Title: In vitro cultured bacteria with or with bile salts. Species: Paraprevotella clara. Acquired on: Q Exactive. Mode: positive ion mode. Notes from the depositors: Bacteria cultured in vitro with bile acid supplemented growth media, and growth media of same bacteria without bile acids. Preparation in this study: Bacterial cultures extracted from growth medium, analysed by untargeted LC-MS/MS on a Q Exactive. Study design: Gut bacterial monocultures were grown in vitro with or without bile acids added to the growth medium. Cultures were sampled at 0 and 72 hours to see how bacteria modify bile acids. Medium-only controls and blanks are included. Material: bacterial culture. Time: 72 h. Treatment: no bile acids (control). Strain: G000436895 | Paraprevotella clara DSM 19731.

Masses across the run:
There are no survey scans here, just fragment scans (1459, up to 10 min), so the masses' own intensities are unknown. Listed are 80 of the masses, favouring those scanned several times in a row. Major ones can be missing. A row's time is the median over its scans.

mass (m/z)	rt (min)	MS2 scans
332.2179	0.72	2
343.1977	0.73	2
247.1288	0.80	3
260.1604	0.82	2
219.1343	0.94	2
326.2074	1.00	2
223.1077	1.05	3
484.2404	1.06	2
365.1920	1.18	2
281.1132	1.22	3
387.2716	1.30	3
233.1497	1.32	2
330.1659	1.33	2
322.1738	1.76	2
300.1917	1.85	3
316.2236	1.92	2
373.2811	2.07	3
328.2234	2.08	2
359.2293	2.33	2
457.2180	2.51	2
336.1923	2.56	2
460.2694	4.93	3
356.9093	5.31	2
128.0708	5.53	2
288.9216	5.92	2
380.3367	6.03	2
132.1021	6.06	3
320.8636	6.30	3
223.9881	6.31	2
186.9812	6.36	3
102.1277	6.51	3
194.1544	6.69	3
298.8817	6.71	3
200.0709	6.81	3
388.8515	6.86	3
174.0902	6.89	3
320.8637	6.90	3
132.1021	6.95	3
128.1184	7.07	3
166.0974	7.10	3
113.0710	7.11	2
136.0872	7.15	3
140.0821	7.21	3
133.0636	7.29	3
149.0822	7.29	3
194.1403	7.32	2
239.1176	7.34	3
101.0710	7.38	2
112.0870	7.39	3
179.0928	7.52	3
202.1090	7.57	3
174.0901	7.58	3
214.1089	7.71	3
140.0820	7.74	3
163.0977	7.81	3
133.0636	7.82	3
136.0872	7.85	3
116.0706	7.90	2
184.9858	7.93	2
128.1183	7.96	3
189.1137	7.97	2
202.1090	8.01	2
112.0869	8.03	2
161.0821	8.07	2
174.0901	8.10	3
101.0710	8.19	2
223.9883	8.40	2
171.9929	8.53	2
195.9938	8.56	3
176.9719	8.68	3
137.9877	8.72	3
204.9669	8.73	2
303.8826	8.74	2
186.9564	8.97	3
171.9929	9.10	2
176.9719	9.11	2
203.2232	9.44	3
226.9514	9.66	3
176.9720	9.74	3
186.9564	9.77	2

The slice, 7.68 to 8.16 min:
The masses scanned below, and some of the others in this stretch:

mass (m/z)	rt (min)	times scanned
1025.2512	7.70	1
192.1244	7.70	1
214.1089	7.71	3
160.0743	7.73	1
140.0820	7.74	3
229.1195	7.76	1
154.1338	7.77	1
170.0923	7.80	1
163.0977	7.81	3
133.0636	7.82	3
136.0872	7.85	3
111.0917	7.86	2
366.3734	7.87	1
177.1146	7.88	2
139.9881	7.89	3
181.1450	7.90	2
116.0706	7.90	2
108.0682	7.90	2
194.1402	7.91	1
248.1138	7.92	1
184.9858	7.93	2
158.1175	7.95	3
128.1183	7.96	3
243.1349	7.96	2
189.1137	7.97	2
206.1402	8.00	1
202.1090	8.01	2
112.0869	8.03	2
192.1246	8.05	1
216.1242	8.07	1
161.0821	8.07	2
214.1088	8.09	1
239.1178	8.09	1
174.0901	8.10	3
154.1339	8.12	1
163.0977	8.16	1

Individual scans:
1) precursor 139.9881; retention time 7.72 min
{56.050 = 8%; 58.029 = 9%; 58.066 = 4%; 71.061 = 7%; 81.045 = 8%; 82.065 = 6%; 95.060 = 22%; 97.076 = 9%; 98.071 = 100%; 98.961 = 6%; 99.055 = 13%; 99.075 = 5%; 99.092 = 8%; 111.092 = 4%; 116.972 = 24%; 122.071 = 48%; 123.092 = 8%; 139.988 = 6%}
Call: No confident match or formula.

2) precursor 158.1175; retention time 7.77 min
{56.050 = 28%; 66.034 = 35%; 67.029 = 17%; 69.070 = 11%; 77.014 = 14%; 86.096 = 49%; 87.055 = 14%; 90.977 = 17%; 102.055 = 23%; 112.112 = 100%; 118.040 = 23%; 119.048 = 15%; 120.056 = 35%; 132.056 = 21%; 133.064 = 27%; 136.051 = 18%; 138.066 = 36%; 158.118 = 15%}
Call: Ion C8H16NO2+, likely [M+H]+ of C8H15NO2; structure open.
Peak assignments: 56.050: C3H6N+ loss of C5H10O2 | 66.034: C4H4N+ | 69.070: C5H9+ loss of C3H7NO2 | 86.096: C5H12N+ loss of C3H4O2 | 102.055: C4H8NO2+ loss of C4H8 | 112.112: C7H14N+ loss of CH2O2 | 158.118: C8H16NO2+ precursor
Candidates for C8H15NO2 [M+H]+, with the chance of each: 2-methyl-4-(2-methylpropyl)-1,3-oxazolidin-5-one, CC(C)CC1NC(C)OC1=O (19%) | other (81%)

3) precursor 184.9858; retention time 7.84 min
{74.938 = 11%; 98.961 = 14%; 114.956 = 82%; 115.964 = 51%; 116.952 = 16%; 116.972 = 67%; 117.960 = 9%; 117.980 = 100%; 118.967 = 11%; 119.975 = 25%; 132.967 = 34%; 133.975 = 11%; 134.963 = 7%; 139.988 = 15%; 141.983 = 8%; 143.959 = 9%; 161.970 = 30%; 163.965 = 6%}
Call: Likely inorganic or metal-containing ion. A better scan would help confirm this.

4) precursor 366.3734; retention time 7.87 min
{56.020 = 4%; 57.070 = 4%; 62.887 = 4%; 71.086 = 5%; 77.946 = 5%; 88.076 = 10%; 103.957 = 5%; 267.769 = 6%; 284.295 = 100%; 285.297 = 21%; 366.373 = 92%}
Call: [M+H]+ of C24H47NO; probably N-cyclohexyloctadecanamide, CCCCCCCCCCCCCCCCCC(=O)NC1CCCCC1 or a near isomer.
Peak assignments: 57.070: C4H9+ | 71.086: C5H11+ | 88.076: C4H10NO+ | 284.295: C18H38NO+ loss of C6H10 | 366.373: C24H48NO+ precursor

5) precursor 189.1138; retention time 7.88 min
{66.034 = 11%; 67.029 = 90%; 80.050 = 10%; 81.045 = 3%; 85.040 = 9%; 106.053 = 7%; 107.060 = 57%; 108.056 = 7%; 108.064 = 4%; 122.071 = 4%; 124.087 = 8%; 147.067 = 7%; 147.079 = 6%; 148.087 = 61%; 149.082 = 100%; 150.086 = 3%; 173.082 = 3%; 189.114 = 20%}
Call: Best ion formula, uncertain: C10H13N4+.
Peak assignments: 66.034: C4H4N+ loss of C6H9N3 | 67.029: C3H3N2+ loss of C7H10N2 | 80.050: C5H6N+ loss of C5H7N3 | 107.060: C6H7N2+ loss of C4H6N2 | 108.056: C5H6N3+ loss of C5H7N | 122.071: C6H8N3+ loss of C4H5N | 124.087: C6H10N3+ loss of C4H3N | 147.067: C7H7N4+ loss of C3H6 | 148.087: C8H10N3+ loss of C2H3N | 149.082: C7H9N4+ loss of C3H4 | 189.114: C10H13N4+ precursor

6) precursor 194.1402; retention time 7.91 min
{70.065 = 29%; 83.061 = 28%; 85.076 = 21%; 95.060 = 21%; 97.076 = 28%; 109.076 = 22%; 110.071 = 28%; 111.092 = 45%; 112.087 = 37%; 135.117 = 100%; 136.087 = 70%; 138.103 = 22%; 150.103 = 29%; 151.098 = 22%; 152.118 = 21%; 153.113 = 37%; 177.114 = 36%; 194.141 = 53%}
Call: Ion formula C9H16N5+; adduct and structure open. Another ion of the same compound would help confirm this.
Peak assignments: 70.065: C4H8N+ loss of C5H8N4 | 83.061: C4H7N2+ loss of C5H9N3 | 85.076: C4H9N2+ loss of C5H7N3 | 95.060: C5H7N2+ loss of C4H9N3 | 97.076: C5H9N2+ loss of C4H7N3 | 109.076: C6H9N2+ loss of C3H7N3 | 110.071: C5H8N3+ loss of C4H8N2 | 111.092: C6H11N2+ loss of C3H5N3 | 112.087: C5H10N3+ loss of C4H6N2 | 136.087: C7H10N3+ loss of C2H6N2 | 138.103: C7H12N3+ loss of C2H4N2 | 150.103: C8H12N3+ loss of CH4N2 | 151.098: C7H11N4+ loss of C2H5N | 152.118: C8H14N3+ loss of CH2N2 | 153.113: C7H13N4+ loss of C2H3N | 194.141: C9H16N5+ precursor

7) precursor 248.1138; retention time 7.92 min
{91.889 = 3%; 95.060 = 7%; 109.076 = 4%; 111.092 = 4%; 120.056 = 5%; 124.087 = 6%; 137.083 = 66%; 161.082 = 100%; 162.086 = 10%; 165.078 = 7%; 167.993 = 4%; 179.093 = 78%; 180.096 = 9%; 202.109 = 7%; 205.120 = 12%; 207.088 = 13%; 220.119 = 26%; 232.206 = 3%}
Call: Best ion formula, uncertain: C11H14N5O2+.
Peak assignments: 95.060: C5H7N2+ loss of C6H7N3O2 | 120.056: C6H6N3+ loss of C5H8N2O2 | 124.087: C6H10N3+ loss of C5H4N2O2 | 137.083: C6H9N4+ loss of C5H5NO2 | 161.082: C8H9N4+ loss of C3H5NO2 | 165.078: C7H9N4O+ loss of C4H5NO | 179.093: C8H11N4O+ loss of C3H3NO | 202.109: C10H12N5+ loss of CH2O2 | 207.088: C9H11N4O2+ loss of C2H3N | 220.119: C10H14N5O+ loss of CO

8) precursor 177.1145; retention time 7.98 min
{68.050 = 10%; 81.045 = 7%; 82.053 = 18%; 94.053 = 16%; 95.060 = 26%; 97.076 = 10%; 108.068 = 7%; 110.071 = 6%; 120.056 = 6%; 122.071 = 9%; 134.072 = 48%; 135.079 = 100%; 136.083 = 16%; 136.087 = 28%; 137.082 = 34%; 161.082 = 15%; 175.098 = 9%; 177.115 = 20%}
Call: Low-mass fragments fit 161.082 C8H9N4+, 137.082 C6H9N4+, 136.087 C7H10N3+, 134.072 C7H8N3+, 122.071 C6H8N3+, 120.056 C6H6N3+, 110.071 C5H8N3+, 97.076 C5H9N2+, 95.060 C5H7N2+, 81.045 C4H5N2+, 68.050 C4H6N+.

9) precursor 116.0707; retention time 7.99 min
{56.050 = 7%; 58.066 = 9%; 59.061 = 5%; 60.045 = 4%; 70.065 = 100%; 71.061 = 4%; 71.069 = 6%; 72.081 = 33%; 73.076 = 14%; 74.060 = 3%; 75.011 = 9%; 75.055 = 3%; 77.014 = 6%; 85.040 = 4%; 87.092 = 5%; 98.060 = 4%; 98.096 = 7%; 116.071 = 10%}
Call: Likely Proline, O=C(O)C1CCCN1 (C5H9NO2, [M+H]+).
Peak assignments: 56.050: C3H6N+ loss of C2H4O2 | 58.066: C3H8N+ loss of C2H2O2 | 60.045: C2H6NO+ loss of C3H4O | 70.065: C4H8N+ pyrrolinium (proline/pyrrolidine immonium) | 72.081: C4H10N+ loss of CO2 | 116.071: C5H10NO2+ precursor
Candidates for C5H9NO2 [M+H]+, with the chance of each: Proline, O=C(O)C1CCCN1 (71%) | 2-(prop-1-enylamino)acetic acid, CC=CNCC(=O)O (5%) | other (24%)

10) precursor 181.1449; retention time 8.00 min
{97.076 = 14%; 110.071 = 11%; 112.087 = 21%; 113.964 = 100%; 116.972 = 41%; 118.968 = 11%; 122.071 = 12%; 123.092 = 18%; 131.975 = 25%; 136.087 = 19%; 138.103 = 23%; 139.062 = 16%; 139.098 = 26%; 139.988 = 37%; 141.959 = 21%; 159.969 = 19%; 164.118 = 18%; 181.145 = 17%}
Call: Best ion formula, uncertain: C9H17N4+. A better scan would help confirm this. Some main peaks are unassigned, so the spectrum may be mixed.

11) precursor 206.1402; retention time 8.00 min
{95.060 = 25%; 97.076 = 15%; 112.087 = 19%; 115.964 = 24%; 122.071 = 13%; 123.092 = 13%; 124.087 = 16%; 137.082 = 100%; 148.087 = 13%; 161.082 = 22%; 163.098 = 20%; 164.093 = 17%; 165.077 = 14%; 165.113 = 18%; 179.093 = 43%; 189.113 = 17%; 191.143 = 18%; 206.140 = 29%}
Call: Best ion formula, uncertain: C10H16N5+.
Peak assignments: 95.060: C5H7N2+ loss of C5H9N3 | 97.076: C5H9N2+ loss of C5H7N3 | 112.087: C5H10N3+ loss of C5H6N2 | 122.071: C6H8N3+ loss of C4H8N2 | 123.092: C7H11N2+ loss of C3H5N3 | 124.087: C6H10N3+ loss of C4H6N2 | 137.082: C6H9N4+ loss of C4H7N | 148.087: C8H10N3+ loss of C2H6N2 | 161.082: C8H9N4+ loss of C2H7N | 163.098: C8H11N4+ loss of C2H5N | 164.093: C7H10N5+ loss of C3H6 | 165.113: C8H13N4+ loss of C2H3N | 189.113: C10H13N4+ loss of NH3 | 206.140: C10H16N5+ precursor

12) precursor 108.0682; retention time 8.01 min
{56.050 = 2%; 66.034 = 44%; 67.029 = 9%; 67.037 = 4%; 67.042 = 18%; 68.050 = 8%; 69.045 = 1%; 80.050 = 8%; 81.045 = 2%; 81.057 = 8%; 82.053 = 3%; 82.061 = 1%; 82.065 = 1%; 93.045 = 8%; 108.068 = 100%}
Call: Neutral losses: HCN to 81.057. Low-mass fragments fit 93.045 C5H5N2+, 80.050 C5H6N+, 68.050 C4H6N+, 67.029 C3H3N2+, 66.034 C4H4N+.

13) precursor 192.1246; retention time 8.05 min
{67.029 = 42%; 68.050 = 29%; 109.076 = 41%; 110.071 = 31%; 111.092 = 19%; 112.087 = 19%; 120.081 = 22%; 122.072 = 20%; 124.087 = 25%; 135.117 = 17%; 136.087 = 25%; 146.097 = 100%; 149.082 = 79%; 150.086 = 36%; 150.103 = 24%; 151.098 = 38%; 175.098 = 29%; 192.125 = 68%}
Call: Best ion formula, uncertain: C9H14N5+.
Peak assignments: 67.029: C3H3N2+ loss of C6H11N3 | 68.050: C4H6N+ loss of C5H8N4 | 109.076: C6H9N2+ loss of C3H5N3 | 110.071: C5H8N3+ loss of C4H6N2 | 111.092: C6H11N2+ loss of C3H3N3 | 112.087: C5H10N3+ loss of C4H4N2 | 122.072: C6H8N3+ loss of C3H6N2 | 124.087: C6H10N3+ loss of C3H4N2 | 136.087: C7H10N3+ loss of C2H4N2 | 149.082: C7H9N4+ loss of C2H5N | 150.103: C8H12N3+ loss of CH2N2 | 151.098: C7H11N4+ loss of C2H3N | 175.098: C9H11N4+ loss of NH3 | 192.125: C9H14N5+ precursor

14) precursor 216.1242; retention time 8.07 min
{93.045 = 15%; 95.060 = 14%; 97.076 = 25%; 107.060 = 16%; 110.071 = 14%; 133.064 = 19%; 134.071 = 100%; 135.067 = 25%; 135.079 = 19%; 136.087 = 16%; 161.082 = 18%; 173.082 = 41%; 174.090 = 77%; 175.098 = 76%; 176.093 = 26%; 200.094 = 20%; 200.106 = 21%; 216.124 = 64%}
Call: Best ion formula, uncertain: C11H14N5+. This spectrum alone may not be enough to confirm it.
Peak assignments: 93.045: C5H5N2+ loss of C6H9N3 | 95.060: C5H7N2+ loss of C6H7N3 | 97.076: C5H9N2+ loss of C6H5N3 | 107.060: C6H7N2+ loss of C5H7N3 | 110.071: C5H8N3+ loss of C6H6N2 | 133.064: C7H7N3+• | 134.071: C7H8N3+ loss of C4H6N2 | 135.067: C6H7N4+ loss of C5H7N | 135.079: C7H9N3+• | 136.087: C7H10N3+ loss of C4H4N2 | 161.082: C8H9N4+ loss of C3H5N | 173.082: C9H9N4+ loss of C2H5N | 174.090: C9H10N4+• | 175.098: C9H11N4+ loss of C2H3N | 200.094: C10H10N5+ loss of CH4 | 200.106: C11H12N4+• | 216.124: C11H14N5+ precursor

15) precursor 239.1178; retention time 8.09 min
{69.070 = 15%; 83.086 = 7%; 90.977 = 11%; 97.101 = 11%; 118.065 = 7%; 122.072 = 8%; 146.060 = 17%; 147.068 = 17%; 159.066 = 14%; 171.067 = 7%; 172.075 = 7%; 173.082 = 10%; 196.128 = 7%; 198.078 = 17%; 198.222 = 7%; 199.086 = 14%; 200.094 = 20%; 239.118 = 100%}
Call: Best ion formula, uncertain: C15H15N2O+.

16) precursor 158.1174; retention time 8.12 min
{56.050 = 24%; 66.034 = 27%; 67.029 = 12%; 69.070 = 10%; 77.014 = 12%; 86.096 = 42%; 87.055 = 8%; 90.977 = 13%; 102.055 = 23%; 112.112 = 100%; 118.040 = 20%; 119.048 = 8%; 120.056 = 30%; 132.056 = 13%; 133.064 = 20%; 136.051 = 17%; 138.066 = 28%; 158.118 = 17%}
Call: Ion C8H16NO2+, likely [M+H]+ of C8H15NO2; structure open.
Peak assignments: 56.050: C3H6N+ loss of C5H10O2 | 66.034: C4H4N+ | 69.070: C5H9+ loss of C3H7NO2 | 86.096: C5H12N+ loss of C3H4O2 | 102.055: C4H8NO2+ loss of C4H8 | 112.112: C7H14N+ loss of CH2O2 | 158.118: C8H16NO2+ precursor
Candidates for C8H15NO2 [M+H]+, with the chance of each: 2-methyl-4-(2-methylpropyl)-1,3-oxazolidin-5-one, CC(C)CC1NC(C)OC1=O (19%) | other (81%)

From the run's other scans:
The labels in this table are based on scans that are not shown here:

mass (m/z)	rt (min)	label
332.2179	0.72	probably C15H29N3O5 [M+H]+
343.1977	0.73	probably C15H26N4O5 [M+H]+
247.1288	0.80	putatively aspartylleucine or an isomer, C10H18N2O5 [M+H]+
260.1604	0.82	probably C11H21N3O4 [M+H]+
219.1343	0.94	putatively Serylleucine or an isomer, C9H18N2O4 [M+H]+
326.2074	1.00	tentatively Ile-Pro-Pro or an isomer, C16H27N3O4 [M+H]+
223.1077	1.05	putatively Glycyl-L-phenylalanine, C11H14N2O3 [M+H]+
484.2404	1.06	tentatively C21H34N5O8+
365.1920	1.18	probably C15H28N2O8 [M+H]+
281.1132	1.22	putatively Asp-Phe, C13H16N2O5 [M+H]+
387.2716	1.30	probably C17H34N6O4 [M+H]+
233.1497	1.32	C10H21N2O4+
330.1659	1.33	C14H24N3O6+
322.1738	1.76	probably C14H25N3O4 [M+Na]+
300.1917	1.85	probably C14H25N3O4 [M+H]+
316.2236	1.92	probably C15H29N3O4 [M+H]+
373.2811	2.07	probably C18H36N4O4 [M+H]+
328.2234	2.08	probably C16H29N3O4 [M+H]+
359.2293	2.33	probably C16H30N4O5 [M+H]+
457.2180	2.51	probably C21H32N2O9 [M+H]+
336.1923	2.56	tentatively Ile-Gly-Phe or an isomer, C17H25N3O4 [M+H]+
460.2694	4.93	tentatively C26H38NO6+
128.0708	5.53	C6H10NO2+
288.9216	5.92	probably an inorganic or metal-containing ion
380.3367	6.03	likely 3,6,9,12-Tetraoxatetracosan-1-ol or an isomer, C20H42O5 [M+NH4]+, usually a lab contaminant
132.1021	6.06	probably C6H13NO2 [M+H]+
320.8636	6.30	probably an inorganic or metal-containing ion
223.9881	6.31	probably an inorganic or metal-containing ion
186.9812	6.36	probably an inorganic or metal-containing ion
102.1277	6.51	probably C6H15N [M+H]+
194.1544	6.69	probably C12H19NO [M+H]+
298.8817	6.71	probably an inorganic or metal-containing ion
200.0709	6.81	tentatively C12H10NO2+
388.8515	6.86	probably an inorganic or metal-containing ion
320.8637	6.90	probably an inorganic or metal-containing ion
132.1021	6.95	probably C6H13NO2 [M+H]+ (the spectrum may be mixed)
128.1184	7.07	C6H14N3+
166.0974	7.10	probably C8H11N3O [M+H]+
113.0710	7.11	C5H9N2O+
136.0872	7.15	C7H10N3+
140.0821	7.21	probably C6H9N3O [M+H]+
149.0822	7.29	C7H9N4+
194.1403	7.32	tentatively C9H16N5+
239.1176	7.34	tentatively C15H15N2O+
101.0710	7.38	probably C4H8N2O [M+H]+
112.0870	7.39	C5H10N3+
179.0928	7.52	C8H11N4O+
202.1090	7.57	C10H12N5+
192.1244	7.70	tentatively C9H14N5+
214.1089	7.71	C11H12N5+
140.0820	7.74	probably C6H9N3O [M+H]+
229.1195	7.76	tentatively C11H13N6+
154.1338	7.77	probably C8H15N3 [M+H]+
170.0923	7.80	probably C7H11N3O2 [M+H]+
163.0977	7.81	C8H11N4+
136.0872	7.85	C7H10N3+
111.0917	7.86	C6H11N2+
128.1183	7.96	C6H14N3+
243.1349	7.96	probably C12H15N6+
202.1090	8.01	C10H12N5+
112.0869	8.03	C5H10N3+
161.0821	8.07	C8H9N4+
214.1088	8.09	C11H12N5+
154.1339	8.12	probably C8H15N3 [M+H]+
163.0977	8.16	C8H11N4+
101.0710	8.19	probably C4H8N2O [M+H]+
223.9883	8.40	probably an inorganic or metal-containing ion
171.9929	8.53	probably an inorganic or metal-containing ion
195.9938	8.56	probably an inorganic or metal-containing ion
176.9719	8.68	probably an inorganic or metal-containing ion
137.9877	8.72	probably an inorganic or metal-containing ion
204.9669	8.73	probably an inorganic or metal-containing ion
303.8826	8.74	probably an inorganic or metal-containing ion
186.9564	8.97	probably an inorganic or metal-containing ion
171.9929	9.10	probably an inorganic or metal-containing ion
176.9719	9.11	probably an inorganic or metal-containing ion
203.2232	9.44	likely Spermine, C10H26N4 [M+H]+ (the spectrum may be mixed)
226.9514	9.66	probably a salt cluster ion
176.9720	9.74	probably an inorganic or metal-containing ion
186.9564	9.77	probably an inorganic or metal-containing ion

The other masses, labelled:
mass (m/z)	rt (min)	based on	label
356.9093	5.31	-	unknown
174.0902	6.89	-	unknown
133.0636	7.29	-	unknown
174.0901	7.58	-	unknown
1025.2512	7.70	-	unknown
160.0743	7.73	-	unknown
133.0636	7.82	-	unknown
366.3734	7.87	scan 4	likely N-cyclohexyloctadecanamide or an isomer, C24H47NO [M+H]+, usually a lab contaminant
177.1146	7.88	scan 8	unknown
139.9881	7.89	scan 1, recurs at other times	unknown (perhaps background, or a peak's tail)
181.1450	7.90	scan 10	tentatively C9H17N4+ (the spectrum may be mixed)
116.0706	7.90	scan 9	likely Proline, C5H9NO2 [M+H]+
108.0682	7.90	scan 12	unknown
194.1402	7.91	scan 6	probably C9H16N5+
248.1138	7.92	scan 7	tentatively C11H14N5O2+
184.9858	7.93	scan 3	probably an inorganic or metal-containing ion
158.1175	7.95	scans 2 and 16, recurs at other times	probably C8H15NO2 [M+H]+ (perhaps background, or a peak's tail)
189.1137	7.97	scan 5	tentatively C10H13N4+
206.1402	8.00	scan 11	tentatively C10H16N5+
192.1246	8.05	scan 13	tentatively C9H14N5+
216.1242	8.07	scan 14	tentatively C11H14N5+
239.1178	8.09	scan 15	tentatively C15H15N2O+
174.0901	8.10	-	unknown